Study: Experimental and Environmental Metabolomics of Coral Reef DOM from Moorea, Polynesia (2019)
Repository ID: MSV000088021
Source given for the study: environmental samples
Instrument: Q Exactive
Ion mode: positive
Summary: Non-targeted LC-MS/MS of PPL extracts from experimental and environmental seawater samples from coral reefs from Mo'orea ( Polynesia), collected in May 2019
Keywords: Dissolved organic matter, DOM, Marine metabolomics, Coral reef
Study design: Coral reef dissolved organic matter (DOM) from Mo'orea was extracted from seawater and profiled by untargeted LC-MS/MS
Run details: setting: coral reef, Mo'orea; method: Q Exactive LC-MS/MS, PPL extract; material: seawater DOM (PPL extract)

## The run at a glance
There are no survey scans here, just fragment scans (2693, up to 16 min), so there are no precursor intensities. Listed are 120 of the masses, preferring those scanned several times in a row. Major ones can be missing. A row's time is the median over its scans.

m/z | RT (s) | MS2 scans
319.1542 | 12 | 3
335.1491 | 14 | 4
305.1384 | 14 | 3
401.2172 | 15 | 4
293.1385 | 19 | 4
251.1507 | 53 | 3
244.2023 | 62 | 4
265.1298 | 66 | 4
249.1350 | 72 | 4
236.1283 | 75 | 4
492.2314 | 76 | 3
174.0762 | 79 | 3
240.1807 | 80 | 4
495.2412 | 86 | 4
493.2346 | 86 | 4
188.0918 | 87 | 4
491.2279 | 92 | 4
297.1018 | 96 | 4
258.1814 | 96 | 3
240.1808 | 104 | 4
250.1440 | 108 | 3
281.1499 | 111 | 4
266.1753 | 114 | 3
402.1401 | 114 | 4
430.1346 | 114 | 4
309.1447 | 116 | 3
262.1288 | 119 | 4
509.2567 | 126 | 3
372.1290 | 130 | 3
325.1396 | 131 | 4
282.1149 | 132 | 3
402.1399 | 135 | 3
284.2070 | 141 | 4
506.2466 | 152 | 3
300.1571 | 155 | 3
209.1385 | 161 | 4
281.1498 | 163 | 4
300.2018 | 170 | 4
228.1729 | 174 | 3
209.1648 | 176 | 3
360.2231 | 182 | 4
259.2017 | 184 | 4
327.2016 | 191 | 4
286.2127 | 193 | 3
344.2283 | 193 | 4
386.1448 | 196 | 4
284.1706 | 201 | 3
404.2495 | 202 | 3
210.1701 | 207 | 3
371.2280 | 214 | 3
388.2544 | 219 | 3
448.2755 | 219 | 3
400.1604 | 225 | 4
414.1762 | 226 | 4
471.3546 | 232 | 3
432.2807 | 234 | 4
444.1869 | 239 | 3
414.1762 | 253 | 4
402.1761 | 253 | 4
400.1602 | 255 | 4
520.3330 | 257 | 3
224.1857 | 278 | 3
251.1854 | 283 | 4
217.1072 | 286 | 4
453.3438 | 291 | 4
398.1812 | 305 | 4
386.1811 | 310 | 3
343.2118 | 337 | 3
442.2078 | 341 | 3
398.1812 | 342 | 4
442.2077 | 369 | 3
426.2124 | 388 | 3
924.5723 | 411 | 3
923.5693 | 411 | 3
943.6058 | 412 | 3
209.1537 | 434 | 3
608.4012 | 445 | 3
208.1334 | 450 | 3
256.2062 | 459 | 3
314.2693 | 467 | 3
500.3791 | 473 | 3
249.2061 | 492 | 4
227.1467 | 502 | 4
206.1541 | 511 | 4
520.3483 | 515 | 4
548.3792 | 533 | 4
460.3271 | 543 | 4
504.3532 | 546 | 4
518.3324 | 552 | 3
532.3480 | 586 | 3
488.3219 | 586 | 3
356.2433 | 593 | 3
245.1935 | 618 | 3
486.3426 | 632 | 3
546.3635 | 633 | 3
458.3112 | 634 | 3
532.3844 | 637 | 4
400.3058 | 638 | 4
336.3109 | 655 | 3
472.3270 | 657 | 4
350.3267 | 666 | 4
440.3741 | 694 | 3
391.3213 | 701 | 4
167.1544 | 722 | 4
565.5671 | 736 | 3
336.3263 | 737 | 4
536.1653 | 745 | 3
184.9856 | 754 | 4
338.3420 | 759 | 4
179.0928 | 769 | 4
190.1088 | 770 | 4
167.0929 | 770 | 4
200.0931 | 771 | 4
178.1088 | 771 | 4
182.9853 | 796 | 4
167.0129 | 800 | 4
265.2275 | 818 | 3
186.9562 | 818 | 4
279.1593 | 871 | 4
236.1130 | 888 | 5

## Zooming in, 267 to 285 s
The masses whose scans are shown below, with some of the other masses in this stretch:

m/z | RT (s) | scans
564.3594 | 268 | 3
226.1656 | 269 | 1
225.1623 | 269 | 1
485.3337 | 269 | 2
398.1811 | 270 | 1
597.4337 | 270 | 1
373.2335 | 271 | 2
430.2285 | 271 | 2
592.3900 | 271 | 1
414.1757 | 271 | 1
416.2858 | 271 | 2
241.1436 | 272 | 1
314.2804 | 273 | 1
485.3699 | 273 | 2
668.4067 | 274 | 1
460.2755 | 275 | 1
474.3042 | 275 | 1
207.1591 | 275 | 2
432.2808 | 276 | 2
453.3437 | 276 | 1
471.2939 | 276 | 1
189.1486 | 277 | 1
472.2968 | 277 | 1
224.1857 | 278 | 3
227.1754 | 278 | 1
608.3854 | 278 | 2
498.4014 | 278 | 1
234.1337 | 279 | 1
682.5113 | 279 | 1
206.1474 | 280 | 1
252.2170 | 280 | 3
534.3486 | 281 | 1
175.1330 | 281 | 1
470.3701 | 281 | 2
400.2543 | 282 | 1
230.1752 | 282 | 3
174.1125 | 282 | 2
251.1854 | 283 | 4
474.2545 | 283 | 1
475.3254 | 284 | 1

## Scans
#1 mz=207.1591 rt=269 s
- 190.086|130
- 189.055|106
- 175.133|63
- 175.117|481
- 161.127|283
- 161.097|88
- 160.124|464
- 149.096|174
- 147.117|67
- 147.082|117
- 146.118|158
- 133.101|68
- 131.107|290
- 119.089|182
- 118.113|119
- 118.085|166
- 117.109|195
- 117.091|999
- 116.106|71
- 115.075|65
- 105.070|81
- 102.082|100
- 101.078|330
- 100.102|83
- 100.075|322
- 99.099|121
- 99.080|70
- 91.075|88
Ion C10H23O4+, likely [M+H]+ of C10H22O4; structure open. Some main peaks are unassigned, so the spectrum may be mixed.

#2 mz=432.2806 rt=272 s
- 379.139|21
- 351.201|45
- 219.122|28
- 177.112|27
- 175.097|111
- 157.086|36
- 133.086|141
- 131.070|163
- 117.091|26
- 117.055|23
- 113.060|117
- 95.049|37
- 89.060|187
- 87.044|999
[M+NH4]+ of C18H38O10, probably Nonaethylene glycol, OCCOCCOCCOCCOCCOCCOCCOCCOCCO. Estimated probability 0.79. Likely class: Organooxygen compounds.
Fragment ions: 351.201: C16H31O8+; 175.097: C8H15O4+; 133.086: C6H13O3+ from *CCOCCOCCO; 131.070: C6H11O3+; 113.060: C6H9O2+; 89.060: C4H9O2+ from *CCOCCO; 87.044: C4H7O2+
Chance of each structure for C18H38O10 [M+NH4]+: Nonaethylene glycol, OCCOCCOCCOCCOCCOCCOCCOCCOCCO 79%; none of these 21%

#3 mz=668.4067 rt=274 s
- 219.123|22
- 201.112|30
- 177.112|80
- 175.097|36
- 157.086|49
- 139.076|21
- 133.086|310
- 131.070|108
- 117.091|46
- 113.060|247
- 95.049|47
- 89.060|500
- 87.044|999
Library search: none. No formula scored well. Fragments with one fitting formula: 133.086 C6H13O3+, 131.070 C6H11O3+, 113.060 C6H9O2+, 89.060 C4H9O2+, 87.044 C4H7O2+.

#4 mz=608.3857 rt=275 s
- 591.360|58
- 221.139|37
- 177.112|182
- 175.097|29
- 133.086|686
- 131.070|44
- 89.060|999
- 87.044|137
[M+NH4]+ of C26H54O14. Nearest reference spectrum HO-PEG13-OH, OCCOCCOCCOCCOCCOCCOCCOCCOCCOCCOCCOCCOCCO; the fit is partial, so an isomer is as likely.
Fragment ions: 221.139: C10H21O5+; 177.112: C8H17O4+; 133.086: C6H13O3+; 89.060: C4H9O2+; 87.044: C4H7O2+

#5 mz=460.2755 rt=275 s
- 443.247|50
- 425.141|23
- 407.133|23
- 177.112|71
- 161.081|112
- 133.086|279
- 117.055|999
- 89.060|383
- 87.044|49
[M+NH4]+ of C19H38O11, probably COC(=O)COCCOCCOCCOCCOCCOCCOCCOCCO. Estimated probability 0.74. Likely class: Carboxylic acids and derivatives.
Fragment ions: 177.112: C8H17O4+ from *CCOCCOCCOCCO; 161.081: C7H13O4+; 133.086: C6H13O3+ from *CCOCCOCCO; 117.055: C5H9O3+; 89.060: C4H9O2+ from *CCOCCO; 87.044: C4H7O2+
Chance of each structure for C19H38O11 [M+NH4]+: COC(=O)COCCOCCOCCOCCOCCOCCOCCOCCO 74%; O=C(O)CCOCCOCCOCCOCCOCCOCCOCCOCCO 5%; none of these 21%

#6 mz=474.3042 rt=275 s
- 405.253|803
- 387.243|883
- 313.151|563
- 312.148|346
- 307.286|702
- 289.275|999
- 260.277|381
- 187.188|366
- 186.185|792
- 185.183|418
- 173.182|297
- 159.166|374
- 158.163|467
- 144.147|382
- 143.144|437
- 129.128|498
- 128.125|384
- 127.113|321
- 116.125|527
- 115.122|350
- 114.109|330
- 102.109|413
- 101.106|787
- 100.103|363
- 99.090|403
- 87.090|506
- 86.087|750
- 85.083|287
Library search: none. No formula scored well.

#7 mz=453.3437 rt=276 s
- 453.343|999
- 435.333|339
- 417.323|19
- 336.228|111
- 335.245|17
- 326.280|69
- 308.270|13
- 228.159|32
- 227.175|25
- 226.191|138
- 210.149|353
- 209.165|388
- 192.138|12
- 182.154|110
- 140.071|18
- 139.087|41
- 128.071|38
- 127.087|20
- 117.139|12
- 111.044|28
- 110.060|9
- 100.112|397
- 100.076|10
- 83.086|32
Ion formula C24H45N4O4+; adduct and structure open. Estimated probability 1.00. Likely class: Lactams.
Fragment ions: 453.343: C24H45N4O4+ (precursor); 435.333: C24H43N4O3+ (loss of H2O); 417.323: C24H41N4O2+ (loss of 2 H2O); 336.228: C18H30N3O3+; 335.245: C18H31N4O2+; 326.280: C18H36N3O2+; 228.159: C12H22NO3+; 227.175: C12H23N2O2+; 226.191: C12H24N3O+; 210.149: C12H20NO2+; 209.165: C12H21N2O+; 182.154: C11H20NO+; 140.071: C7H10NO2+; 139.087: C7H11N2O+; 128.071: C6H10NO2+; 127.087: C6H11N2O+; 111.044: C6H7O2+; 100.112: C6H14N+; 83.086: C6H11+

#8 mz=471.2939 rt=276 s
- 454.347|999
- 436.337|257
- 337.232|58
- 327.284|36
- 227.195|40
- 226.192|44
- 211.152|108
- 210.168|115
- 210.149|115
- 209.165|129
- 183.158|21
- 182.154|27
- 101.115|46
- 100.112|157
Ion formula C24H40N4NaO4+; adduct and structure open. Another ion of the same compound would help confirm this. Some main peaks are unassigned, so the spectrum may be mixed.

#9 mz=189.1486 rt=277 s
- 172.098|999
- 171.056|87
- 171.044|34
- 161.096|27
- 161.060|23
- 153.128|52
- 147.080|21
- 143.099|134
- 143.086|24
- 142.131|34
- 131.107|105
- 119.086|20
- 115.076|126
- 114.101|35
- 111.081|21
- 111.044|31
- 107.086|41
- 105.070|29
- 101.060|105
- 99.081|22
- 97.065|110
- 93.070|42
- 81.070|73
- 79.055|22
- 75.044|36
Ion C10H21O3+, likely [M+H]+ of C10H20O3; structure open. Some main peaks are unassigned, so the spectrum may be mixed.

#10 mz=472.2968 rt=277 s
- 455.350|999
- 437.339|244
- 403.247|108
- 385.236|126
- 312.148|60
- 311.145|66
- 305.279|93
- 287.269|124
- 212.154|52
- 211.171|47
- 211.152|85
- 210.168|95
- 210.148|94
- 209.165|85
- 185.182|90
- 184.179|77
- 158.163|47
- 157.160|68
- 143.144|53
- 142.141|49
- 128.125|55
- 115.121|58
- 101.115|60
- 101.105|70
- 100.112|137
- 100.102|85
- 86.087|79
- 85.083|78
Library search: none. No formula scored well. Fragments with one fitting formula: 143.144 C9H19O+, 100.112 C6H14N+.

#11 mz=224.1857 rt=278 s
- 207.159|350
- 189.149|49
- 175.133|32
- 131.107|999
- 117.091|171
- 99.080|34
Ion C10H26NO4+, likely [M+NH4]+ of C10H22O4; structure open. Estimated probability 0.99. Likely class: Organooxygen compounds.
Fragment ions: 207.159: C10H23O4+ (loss of NH3); 189.149: C10H21O3+ (loss of H2O + NH3); 131.107: C7H15O2+; 117.091: C6H13O2+
Chance of each structure for C10H22O4 [M+NH4]+: COCC(C)OCC(C)OCC(C)O 8%; 3-[3-(3-methoxypropoxy)propoxy]propan-1-ol, COCCCOCCCOCCCO 7%; 1-[1-(2-methoxypropoxy)propan-2-yloxy]propan-2-ol, COC(C)COCC(C)OCC(C)O 7%; 1-[2-(2-methoxypropoxy)propoxy]propan-2-ol, COC(C)COC(C)COCC(C)O 3%; none of these 75%

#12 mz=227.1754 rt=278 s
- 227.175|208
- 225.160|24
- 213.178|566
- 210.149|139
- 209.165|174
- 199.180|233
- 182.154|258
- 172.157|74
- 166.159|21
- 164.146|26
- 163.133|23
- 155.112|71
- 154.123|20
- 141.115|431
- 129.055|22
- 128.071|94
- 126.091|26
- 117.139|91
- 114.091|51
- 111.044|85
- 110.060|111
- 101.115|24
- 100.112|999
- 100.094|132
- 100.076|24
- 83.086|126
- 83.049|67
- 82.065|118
[M+H]+ of C12H22N2O2; best candidate, uncertain: 1,8-diazacyclotetradecane-2,7-dione, O=C1CCCCC(=O)NCCCCCCN1. Estimated probability 0.56.
Fragment ions: 227.175: C12H23N2O2+ (precursor); 210.149: C12H20NO2+ (loss of NH3); 209.165: C12H21N2O+ (loss of H2O); 199.180: C11H23N2O+ (loss of CO); 182.154: C11H20NO+ (loss of CH3NO); 128.071: C6H10NO2+ (loss of C6H13N); 117.139: C6H17N2+; 114.091: C6H12NO+; 111.044: C6H7O2+; 110.060: C6H8NO+; 100.112: C6H14N+; 83.086: C6H11+; 83.049: C5H7O+; 82.065: C5H8N+
Chance of each structure for C12H22N2O2 [M+H]+: 1,8-diazacyclotetradecane-2,7-dione, O=C1CCCCC(=O)NCCCCCCN1 56%; none of these 44%

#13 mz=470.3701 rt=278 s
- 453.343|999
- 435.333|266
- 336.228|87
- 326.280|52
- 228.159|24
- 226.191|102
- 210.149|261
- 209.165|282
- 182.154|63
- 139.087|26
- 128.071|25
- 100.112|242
[M+NH4]+ of C24H44N4O4; best candidate, uncertain: O=C1CCCCC(=O)NCCCCCCNC(=O)CCCCC(=O)NCCCCCCN1. Estimated probability 0.68. Likely class: Lactams.
Fragment ions: 453.343: C24H45N4O4+ (loss of NH3); 435.333: C24H43N4O3+ (loss of H2O + NH3); 326.280: C18H36N3O2+; 226.191: C12H24N3O+; 210.149: C12H20NO2+; 209.165: C12H21N2O+; 182.154: C11H20NO+; 100.112: C6H14N+
Chance of each structure for C24H44N4O4 [M+NH4]+: O=C1CCCCC(=O)NCCCCCCNC(=O)CCCCC(=O)NCCCCCCN1 68%; none of these 32%

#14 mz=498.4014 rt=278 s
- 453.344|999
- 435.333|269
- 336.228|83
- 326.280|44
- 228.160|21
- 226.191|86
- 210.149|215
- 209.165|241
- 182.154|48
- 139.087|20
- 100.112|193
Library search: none. No formula scored well. Neutral losses: C2H7N to 453.344. Fragments with one fitting formula: 100.112 C6H14N+.

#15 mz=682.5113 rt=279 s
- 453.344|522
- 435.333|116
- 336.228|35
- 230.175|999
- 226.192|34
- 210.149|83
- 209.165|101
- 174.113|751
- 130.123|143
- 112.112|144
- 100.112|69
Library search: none. No formula scored well. Fragments with one fitting formula: 174.113 C8H16NO3+, 130.123 C7H16NO+, 112.112 C7H14N+, 100.112 C6H14N+.

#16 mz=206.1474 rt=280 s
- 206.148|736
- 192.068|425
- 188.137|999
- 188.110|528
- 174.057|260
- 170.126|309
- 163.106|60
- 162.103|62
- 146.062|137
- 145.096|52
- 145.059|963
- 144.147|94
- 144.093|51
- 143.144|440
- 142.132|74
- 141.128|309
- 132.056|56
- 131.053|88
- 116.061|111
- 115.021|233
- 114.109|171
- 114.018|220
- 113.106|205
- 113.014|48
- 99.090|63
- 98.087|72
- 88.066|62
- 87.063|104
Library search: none. No formula scored well. Neutral losses: H2O to 188.137, 2 H2O to 170.126. Fragments with one fitting formula: 143.144 C9H19O+.

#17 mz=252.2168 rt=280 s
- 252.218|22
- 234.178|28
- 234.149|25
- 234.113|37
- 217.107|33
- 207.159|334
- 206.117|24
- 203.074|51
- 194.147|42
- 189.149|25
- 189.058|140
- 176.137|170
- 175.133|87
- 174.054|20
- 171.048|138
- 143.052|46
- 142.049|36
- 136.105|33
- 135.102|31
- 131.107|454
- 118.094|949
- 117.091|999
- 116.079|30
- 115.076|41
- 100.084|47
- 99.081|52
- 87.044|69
Ion C12H30NO4+, likely [M+NH4]+ of C12H26O4; structure open. Estimated probability 0.88.
Fragment ions: 252.218: C12H30NO4+ (precursor); 207.159: C10H23O4+ (loss of C2H7N); 175.133: C9H19O3+; 131.107: C7H15O2+; 117.091: C6H13O2+; 115.076: C6H11O2+; 99.081: C6H11O+; 87.044: C4H7O2+

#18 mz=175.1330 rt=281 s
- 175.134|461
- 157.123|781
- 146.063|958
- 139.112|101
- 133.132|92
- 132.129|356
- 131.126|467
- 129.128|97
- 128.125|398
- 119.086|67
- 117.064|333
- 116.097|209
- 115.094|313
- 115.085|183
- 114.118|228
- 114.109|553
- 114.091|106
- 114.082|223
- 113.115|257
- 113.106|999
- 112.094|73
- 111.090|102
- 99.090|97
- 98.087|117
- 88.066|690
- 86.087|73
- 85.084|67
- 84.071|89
Ion C9H19O3+, likely [M+H]+ of C9H18O3; structure open. Some main peaks are unassigned, so the spectrum may be mixed.

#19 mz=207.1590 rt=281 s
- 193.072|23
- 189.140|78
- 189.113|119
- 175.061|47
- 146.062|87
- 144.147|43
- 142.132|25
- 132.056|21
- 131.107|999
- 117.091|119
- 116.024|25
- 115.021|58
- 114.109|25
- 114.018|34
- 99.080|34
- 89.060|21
Ion C10H23O4+, likely [M+H]+ of C10H22O4; structure open. Estimated probability 0.94. Likely class: Organooxygen compounds.
Fragment ions: 131.107: C7H15O2+ (loss of C3H8O2); 117.091: C6H13O2+ (loss of C4H10O2)

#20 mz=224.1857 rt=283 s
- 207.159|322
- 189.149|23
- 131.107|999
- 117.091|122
Ion C10H26NO4+, likely [M+NH4]+ of C10H22O4; structure open. Estimated probability 0.99. Likely class: Organooxygen compounds.
Fragment ions: 207.159: C10H23O4+ (loss of NH3); 131.107: C7H15O2+; 117.091: C6H13O2+
Chance of each structure for C10H22O4 [M+NH4]+: COCC(C)OCC(C)OCC(C)O 8%; 3-[3-(3-methoxypropoxy)propoxy]propan-1-ol, COCCCOCCCOCCCO 7%; 1-[1-(2-methoxypropoxy)propan-2-yloxy]propan-2-ol, COC(C)COCC(C)OCC(C)O 7%; 1-[2-(2-methoxypropoxy)propoxy]propan-2-ol, COC(C)COC(C)COCC(C)O 3%; none of these 75%

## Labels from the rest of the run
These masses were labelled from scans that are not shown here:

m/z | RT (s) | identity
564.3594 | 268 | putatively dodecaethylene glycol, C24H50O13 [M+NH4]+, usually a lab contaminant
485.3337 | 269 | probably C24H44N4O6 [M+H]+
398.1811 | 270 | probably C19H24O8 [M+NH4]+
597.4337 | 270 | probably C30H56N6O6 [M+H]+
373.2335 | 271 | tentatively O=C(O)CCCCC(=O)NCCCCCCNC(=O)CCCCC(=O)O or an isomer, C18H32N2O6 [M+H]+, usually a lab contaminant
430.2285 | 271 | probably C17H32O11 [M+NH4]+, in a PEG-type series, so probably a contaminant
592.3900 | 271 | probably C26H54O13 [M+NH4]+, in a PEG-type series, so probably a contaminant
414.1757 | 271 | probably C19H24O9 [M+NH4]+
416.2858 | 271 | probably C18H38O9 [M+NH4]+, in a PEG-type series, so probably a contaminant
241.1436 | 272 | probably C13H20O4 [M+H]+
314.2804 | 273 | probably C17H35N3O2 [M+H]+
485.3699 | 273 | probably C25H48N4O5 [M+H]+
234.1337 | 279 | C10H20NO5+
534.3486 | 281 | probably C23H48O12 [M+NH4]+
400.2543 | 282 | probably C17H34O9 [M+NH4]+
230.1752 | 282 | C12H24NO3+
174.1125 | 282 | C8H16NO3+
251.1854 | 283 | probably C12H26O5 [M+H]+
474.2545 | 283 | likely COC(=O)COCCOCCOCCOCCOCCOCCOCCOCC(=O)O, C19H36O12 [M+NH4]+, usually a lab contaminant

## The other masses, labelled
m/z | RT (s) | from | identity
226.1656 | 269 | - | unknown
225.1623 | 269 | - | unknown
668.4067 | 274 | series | probably an ethoxylated polymer, in a series with steps of C2H4O
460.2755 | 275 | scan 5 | likely COC(=O)COCCOCCOCCOCCOCCOCCOCCOCCO, C19H38O11 [M+NH4]+, usually a lab contaminant
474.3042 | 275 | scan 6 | unknown
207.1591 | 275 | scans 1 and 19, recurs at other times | probably C10H22O4 [M+H]+ (the spectrum may be mixed) (perhaps background, or a peak's tail)
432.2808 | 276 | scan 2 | likely Nonaethylene glycol, C18H38O10 [M+NH4]+, usually a lab contaminant
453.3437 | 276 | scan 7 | C24H45N4O4+
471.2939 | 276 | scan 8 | probably C24H40N4NaO4+ (the spectrum may be mixed)
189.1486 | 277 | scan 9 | probably C10H20O3 [M+H]+ (the spectrum may be mixed)
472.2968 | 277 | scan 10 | unknown
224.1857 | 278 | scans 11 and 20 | probably C10H22O4 [M+NH4]+
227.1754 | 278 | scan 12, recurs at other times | tentatively 1,8-diazacyclotetradecane-2,7-dione, C12H22N2O2 [M+H]+, usually a lab contaminant (perhaps background, or a peak's tail)
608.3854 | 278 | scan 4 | tentatively HO-PEG13-OH or an isomer, C26H54O14 [M+NH4]+, usually a lab contaminant
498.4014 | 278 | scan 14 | unknown
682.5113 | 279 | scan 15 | unknown
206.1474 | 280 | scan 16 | unknown
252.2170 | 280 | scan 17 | probably C12H26O4 [M+NH4]+
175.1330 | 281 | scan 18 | probably C9H18O3 [M+H]+ (the spectrum may be mixed)
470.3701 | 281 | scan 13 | tentatively O=C1CCCCC(=O)NCCCCCCNC(=O)CCCCC(=O)NCCCCCCN1, C24H44N4O4 [M+NH4]+, usually a lab contaminant
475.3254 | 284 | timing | probably [M+Na]+ of the molecule that gives 470.3701 (tentatively O=C1CCCCC(=O)NCCCCCCNC(=O)CCCCC(=O)NCCCCCCN1), usually a lab contaminant

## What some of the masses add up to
- At 281 s, 2 masses probably come from one molecule, tentatively O=C1CCCCC(=O)NCCCCCCNC(=O)CCCCC(=O)NCCCCCCN1 (C24H44N4O4), usually a lab contaminant: 470.3701 [M+NH4]+ and 475.3254 [M+Na]+.